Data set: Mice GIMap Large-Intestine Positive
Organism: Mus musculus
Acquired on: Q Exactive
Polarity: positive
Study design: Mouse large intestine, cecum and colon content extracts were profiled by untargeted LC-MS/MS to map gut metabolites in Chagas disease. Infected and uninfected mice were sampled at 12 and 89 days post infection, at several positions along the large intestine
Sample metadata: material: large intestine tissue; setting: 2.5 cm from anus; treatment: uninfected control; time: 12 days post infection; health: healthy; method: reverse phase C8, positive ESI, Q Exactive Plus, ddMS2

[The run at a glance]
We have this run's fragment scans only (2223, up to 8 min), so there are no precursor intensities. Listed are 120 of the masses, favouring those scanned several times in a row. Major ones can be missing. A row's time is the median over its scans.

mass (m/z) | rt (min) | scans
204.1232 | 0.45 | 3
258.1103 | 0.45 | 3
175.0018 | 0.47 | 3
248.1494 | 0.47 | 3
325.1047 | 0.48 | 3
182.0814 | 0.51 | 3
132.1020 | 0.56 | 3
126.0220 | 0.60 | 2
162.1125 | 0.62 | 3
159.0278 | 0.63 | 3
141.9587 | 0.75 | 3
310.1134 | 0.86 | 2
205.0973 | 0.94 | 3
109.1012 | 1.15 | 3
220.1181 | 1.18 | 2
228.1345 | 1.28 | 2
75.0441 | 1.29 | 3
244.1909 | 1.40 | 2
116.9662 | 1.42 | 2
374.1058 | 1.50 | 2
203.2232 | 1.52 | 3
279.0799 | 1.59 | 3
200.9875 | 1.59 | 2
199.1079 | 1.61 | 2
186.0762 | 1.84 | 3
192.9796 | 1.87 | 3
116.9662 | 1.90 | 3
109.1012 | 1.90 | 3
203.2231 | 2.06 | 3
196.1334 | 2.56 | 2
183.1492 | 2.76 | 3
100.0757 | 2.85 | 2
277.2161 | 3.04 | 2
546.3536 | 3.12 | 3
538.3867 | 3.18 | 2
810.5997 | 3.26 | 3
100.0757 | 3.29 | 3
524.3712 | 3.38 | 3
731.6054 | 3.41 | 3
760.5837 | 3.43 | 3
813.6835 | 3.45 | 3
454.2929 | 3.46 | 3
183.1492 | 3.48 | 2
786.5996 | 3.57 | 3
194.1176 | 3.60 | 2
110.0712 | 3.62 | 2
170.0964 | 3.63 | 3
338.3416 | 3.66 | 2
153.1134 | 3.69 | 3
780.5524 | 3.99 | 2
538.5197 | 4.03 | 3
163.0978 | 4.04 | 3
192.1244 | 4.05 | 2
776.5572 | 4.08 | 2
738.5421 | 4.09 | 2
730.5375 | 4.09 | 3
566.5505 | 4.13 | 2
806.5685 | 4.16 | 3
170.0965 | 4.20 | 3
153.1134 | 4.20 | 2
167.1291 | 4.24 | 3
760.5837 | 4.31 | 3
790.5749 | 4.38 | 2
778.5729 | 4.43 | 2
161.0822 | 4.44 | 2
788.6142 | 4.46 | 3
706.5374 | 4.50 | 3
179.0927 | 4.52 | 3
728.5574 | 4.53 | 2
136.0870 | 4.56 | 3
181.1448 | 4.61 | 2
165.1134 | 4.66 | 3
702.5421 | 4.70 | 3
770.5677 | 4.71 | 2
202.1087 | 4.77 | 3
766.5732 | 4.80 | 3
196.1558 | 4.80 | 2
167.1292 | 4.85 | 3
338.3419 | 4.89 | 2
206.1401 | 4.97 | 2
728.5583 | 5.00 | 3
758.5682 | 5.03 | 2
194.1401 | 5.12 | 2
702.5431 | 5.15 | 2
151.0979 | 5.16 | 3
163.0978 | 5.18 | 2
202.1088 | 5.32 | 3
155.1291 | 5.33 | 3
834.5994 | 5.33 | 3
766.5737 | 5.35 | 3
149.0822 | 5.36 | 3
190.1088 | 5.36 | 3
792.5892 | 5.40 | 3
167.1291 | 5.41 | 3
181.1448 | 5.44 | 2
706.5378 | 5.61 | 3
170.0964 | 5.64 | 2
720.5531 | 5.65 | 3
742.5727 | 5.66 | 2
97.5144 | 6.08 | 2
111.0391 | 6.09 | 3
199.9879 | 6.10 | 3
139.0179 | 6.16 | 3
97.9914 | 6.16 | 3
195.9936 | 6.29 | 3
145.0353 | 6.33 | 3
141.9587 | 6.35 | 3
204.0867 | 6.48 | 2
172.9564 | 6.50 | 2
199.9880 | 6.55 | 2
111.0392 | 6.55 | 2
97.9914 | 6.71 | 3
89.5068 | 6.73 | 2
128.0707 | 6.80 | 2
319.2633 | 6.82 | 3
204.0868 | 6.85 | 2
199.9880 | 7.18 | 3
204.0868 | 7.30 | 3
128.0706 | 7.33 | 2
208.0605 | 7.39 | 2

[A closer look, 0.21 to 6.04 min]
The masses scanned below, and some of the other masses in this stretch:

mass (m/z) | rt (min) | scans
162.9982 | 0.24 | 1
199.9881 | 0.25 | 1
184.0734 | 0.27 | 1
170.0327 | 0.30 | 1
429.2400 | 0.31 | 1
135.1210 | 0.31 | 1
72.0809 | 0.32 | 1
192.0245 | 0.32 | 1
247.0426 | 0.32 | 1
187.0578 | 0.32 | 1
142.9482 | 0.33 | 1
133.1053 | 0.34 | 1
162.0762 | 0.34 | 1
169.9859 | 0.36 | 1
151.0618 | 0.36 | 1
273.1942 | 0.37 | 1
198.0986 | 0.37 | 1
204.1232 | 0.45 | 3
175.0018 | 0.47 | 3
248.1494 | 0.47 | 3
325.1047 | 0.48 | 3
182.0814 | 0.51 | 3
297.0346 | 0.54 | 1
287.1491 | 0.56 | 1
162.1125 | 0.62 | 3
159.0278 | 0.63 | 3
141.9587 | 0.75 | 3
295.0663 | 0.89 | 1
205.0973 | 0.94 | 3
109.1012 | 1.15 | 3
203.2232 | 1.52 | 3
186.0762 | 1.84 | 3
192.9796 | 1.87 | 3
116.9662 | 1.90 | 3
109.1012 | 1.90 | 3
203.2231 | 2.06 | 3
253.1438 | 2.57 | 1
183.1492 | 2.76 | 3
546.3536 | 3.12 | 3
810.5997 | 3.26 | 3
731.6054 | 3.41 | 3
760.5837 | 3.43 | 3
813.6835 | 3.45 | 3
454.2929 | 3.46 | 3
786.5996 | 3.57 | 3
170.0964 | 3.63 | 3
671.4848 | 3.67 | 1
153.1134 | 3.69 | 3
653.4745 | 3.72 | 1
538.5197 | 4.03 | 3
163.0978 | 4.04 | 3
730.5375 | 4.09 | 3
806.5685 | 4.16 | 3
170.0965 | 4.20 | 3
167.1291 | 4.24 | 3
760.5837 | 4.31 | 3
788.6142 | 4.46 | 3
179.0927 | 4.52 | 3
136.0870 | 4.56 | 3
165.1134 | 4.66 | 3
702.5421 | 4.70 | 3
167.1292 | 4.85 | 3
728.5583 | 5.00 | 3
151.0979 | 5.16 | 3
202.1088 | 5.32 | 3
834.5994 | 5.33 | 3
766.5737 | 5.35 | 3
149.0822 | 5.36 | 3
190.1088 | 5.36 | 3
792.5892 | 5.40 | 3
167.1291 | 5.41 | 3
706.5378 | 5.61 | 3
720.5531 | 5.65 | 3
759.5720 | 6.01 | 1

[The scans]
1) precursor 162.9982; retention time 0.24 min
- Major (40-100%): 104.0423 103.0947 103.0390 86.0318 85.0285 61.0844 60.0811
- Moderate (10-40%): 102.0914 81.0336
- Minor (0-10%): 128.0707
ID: Likely inorganic or metal-containing ion. This scan alone may not settle the call. Confidence 0.78.

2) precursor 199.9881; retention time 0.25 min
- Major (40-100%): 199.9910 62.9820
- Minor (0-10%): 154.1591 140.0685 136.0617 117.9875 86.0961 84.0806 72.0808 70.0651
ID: No annotation.

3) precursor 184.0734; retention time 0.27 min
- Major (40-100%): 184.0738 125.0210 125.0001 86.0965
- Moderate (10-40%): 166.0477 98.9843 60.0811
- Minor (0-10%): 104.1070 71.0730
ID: Composition C5H15NO4P+; not identified further. Confidence 0.96. Likely class: Organonitrogen compounds.
Possible structures for C5H14NO4P [M]+ (probability): Phosphocholine, C[N+](C)(C)CCOP(=O)([O-])O: 0.48 | something else: 0.52
Peak formulas, by exact mass: 60.0811 C3H10N+ (loss of C2H5O4P) | 86.0965 C5H12N+ (loss of H3PO4) | 98.9843 H4O4P+ (loss of C5H11N) | 104.1070 C5H14NO+ (loss of HPO3) | 125.0001 C2H6O4P+ (loss of C3H9N) | 184.0738 C5H15NO4P+ precursor

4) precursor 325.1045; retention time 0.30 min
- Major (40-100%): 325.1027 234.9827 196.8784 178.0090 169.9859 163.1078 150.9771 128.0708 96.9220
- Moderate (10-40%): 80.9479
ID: Small ions: 128.0708 C6H10NO2+.

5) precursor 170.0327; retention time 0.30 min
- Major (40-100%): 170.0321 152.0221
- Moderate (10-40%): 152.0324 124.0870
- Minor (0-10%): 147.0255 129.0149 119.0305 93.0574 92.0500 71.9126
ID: [M+K]+ of C4H9N3O2, probably Creatine, CN(CC(=O)O)C(=N)N. Confidence 0.80. Likely class: Carboxylic acids and derivatives. This ion alone may not settle the call.
Peak formulas, by exact mass: 152.0221 C4H7KN3O+ (loss of H2O) | 170.0321 C4H9KN3O2+ precursor

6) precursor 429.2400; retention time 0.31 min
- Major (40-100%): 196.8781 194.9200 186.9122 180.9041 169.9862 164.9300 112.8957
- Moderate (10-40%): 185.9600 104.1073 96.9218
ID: Small ions: 104.1073 C5H14NO+.

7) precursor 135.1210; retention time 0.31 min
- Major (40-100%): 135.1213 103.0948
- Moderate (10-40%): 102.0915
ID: Neutral losses: CH4O to 103.0948.

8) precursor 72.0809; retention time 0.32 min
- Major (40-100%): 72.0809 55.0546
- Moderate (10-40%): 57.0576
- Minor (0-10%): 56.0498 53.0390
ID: Composition C4H10N+; not identified further. May be an in-source fragment. Confidence 1.00.
Peak formulas, by exact mass: 55.0546 C4H7+ (loss of NH3) | 56.0498 C3H6N+ (loss of CH4) | 72.0809 C4H10N+ precursor

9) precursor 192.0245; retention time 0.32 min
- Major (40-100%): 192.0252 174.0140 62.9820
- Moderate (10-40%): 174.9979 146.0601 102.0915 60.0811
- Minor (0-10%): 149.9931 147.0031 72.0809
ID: Neutral losses: NH3 to 174.9979, H2O to 174.0140, CH3NO to 147.0031, C5H7NO3 to 62.9820.

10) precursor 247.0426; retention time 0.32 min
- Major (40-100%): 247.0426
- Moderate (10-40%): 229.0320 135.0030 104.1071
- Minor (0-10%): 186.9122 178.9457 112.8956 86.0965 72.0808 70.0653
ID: Best ion formula, uncertain: C8H8N4NaO4+. This ion alone may not settle the call.

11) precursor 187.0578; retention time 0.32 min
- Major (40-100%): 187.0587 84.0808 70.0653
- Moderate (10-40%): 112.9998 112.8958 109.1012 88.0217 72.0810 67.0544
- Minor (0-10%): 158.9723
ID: Not annotated.

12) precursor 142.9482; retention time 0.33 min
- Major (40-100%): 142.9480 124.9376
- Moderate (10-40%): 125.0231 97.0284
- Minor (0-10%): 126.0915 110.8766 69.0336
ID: Neutral losses: H2O to 124.9376.

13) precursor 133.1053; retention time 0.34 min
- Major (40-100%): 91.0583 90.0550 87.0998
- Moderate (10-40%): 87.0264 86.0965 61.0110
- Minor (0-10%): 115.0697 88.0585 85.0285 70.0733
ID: Composition C6H14NO2+; not identified further. What was isolated is the M+1 isotope of that ion.

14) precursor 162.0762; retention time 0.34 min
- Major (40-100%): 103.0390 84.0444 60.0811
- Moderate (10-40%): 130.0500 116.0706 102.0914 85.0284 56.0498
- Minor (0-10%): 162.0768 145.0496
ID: [M+H]+ of C6H11NO4; best candidate, uncertain: Glutamic acid gamma methyl ester, COC(=O)CCC(N)C(=O)O. Confidence 0.68. Likely class: Carboxylic acids and derivatives.
Possible structures for C6H11NO4 [M+H]+ (probability): Glutamic acid gamma methyl ester, COC(=O)CCC(N)C(=O)O: 0.68 | methyl glutamate, COC(=O)C(N)CCC(=O)O: 0.03 | something else: 0.29
Peak formulas, by exact mass: 56.0498 C3H6N+ (loss of C3H6O4) | 60.0811 C3H10N+ (loss of C3H2O4) | 84.0444 C4H6NO+ (loss of C2H6O3) | 85.0284 C4H5O2+ (loss of C2H7NO2) | 103.0390 C4H7O3+ (loss of C2H5NO) | 116.0706 C5H10NO2+ (loss of CH2O2) | 130.0500 C5H8NO3+ (loss of CH4O) | 145.0496 C6H9O4+ (loss of NH3) | 162.0768 C6H12NO4+ precursor

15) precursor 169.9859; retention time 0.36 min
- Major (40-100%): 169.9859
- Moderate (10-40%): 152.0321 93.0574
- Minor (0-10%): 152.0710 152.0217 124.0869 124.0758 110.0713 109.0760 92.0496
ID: Not annotated.

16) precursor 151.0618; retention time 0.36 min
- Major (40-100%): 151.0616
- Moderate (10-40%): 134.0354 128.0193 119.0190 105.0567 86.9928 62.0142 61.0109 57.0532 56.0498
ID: Composition C5H12NO2S+; not identified further. What was isolated is the M+1 isotope of that ion.

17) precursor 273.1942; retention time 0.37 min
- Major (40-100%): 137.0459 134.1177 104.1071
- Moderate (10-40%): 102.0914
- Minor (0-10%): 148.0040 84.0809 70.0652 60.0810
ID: Small ions: 134.1177 C6H16NO2+, 104.1071 C5H14NO+, 102.0914 C5H12NO+.

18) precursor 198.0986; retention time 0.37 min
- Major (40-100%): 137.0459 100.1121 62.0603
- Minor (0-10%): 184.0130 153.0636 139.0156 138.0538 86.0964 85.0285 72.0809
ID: Small ions: 137.0459 C5H5N4O+, 86.0964 C5H12N+, 72.0809 C4H10N+, 62.0603 C2H8NO+.

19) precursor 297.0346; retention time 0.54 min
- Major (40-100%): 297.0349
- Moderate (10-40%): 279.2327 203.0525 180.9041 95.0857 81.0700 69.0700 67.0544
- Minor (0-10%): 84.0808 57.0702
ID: Small ions: 95.0857 C7H11+, 84.0808 C5H10N+, 81.0700 C6H9+, 69.0700 C5H9+, 67.0544 C5H7+, 57.0702 C4H9+.

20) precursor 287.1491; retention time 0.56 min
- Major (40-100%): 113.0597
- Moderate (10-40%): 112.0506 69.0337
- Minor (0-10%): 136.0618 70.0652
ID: [M+H]+ of C14H22O6; best candidate, uncertain: C=C(C)C(=O)OCCOCCOCCOC(=O)C(=C)C. Confidence 0.68.
Possible structures for C14H22O6 [M+H]+ (probability): C=C(C)C(=O)OCCOCCOCCOC(=O)C(=C)C: 0.68 | something else: 0.32
Peak formulas, by exact mass: 69.0337 C4H5O+ | 113.0597 C6H9O2+ (loss of C8H14O4)

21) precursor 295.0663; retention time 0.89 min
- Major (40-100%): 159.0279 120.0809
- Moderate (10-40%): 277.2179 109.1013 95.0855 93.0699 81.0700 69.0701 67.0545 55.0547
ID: Small ions: 93.0699 C7H9+, 81.0700 C6H9+, 69.0701 C5H9+, 67.0545 C5H7+, 55.0547 C4H7+.

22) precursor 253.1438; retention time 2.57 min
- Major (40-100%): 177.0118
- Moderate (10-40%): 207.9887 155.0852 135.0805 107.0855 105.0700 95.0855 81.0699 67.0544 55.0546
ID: Best ion formula, uncertain: C14H21O4+. Confidence 0.54.
Peak formulas, by exact mass: 55.0546 C4H7+ (loss of C10H14O4) | 67.0544 C5H7+ (loss of C9H14O4) | 81.0699 C6H9+ (loss of C8H12O4) | 95.0855 C7H11+ (loss of C7H10O4) | 105.0700 C8H9+ (loss of C6H12O4) | 107.0855 C8H11+ (loss of C6H10O4) | 135.0805 C9H11O+ (loss of C5H10O3) | 155.0852 C12H11+

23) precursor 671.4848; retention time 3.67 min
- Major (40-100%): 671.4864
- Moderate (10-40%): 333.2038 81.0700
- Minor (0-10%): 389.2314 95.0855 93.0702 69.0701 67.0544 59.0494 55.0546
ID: Best ion formula, uncertain: C39H68NaO7+.
Peak formulas, by exact mass: 55.0546 C4H7+ | 59.0494 C3H7O+ | 67.0544 C5H7+ | 69.0701 C5H9+ | 81.0700 C6H9+ | 93.0702 C7H9+ | 95.0855 C7H11+ | 333.2038 C18H30NaO4+ | 671.4864 C39H68NaO7+ precursor

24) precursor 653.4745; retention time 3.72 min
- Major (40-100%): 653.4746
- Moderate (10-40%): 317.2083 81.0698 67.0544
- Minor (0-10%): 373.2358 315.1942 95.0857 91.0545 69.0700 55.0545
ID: Best ion formula, uncertain: C39H66NaO6+.
Peak formulas, by exact mass: 55.0545 C4H7+ | 67.0544 C5H7+ | 69.0700 C5H9+ | 81.0698 C6H9+ | 91.0545 C7H7+ | 95.0857 C7H11+ | 315.1942 C18H28NaO3+ | 317.2083 C18H30NaO3+ | 373.2358 C21H34NaO4+ | 653.4746 C39H66NaO6+ precursor

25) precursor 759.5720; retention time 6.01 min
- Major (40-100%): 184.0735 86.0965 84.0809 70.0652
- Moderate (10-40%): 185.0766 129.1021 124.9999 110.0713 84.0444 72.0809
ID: Small ions: 129.1021 C6H13N2O+, 110.0713 C5H8N3+, 86.0965 C5H12N+, 84.0809 C5H10N+, 84.0444 C4H6NO+, 72.0809 C4H10N+, 70.0652 C4H8N+.

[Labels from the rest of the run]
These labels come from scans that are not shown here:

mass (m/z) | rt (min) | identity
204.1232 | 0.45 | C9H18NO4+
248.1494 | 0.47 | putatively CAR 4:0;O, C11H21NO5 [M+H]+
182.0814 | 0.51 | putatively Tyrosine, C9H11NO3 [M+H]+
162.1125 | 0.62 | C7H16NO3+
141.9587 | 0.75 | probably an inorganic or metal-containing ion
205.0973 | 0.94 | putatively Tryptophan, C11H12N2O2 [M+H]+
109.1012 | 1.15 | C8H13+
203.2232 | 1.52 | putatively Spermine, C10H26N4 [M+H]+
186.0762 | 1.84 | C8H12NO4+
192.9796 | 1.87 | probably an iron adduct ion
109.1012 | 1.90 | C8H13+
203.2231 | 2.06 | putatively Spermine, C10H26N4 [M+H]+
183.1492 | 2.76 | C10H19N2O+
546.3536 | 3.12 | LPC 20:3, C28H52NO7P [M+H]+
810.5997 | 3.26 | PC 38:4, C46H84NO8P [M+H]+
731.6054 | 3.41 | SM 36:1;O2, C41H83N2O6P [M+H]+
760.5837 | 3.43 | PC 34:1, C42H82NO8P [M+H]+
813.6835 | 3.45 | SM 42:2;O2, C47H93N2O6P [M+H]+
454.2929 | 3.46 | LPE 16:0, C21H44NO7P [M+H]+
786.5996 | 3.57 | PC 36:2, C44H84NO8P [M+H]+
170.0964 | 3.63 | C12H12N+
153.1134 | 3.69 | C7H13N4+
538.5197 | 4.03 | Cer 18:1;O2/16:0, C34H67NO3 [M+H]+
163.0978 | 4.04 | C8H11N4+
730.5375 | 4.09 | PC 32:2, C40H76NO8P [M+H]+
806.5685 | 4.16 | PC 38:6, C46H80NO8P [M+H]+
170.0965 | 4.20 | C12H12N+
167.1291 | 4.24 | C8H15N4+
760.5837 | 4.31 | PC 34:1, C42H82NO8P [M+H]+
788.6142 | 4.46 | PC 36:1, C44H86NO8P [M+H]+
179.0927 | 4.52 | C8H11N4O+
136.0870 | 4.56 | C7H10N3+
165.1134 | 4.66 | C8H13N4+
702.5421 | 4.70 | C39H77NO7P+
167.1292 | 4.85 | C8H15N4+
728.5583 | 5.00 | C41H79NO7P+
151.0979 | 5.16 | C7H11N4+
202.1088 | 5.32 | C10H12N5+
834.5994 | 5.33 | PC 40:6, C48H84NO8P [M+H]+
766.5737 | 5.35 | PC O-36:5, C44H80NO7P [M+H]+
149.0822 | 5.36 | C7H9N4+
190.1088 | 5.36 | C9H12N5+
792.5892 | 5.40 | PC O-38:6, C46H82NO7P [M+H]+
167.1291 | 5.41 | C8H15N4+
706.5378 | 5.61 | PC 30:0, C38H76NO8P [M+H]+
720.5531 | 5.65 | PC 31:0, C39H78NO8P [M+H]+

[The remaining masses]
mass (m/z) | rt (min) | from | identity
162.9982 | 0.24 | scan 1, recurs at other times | probably an inorganic or metal-containing ion (perhaps background, or a peak's tail)
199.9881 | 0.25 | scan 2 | unknown
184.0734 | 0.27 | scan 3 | C5H15NO4P+
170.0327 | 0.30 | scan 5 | likely Creatine, C4H9N3O2 [M+K]+
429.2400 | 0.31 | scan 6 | unknown
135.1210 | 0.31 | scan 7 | unknown
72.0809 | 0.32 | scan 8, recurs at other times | C4H10N+ (perhaps background, or a peak's tail)
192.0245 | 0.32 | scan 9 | unknown
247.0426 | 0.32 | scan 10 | tentatively C8H8N4NaO4+
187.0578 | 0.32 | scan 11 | unknown
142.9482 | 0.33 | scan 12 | unknown
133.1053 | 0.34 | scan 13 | perhaps an isotope peak of C6H14NO2+
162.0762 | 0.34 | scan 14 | tentatively Glutamic acid gamma methyl ester, C6H11NO4 [M+H]+
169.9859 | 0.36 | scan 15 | unknown
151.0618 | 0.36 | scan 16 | perhaps an isotope peak of C5H12NO2S+
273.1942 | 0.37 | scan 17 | unknown
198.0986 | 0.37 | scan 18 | unknown
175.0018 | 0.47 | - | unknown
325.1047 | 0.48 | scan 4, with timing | probably [M+K]+ of the molecule that gives 287.1491 (tentatively C=C(C)C(=O)OCCOCCOCCOC(=O)C(=C)C), usually a lab contaminant
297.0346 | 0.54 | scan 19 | unknown
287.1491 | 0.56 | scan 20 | tentatively C=C(C)C(=O)OCCOCCOCCOC(=O)C(=C)C, C14H22O6 [M+H]+, usually a lab contaminant
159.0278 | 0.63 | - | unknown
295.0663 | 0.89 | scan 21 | unknown
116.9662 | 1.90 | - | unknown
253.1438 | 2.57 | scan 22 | tentatively C14H21O4+
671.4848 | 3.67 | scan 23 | tentatively C39H68NaO7+
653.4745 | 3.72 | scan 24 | tentatively C39H66NaO6+
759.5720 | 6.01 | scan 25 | unknown

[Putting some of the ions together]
- At 0.56 min, 2 masses probably come from one molecule, tentatively C=C(C)C(=O)OCCOCCOCCOC(=O)C(=C)C (C14H22O6), usually a lab contaminant: 287.1491 [M+H]+ and 325.1047 [M+K]+.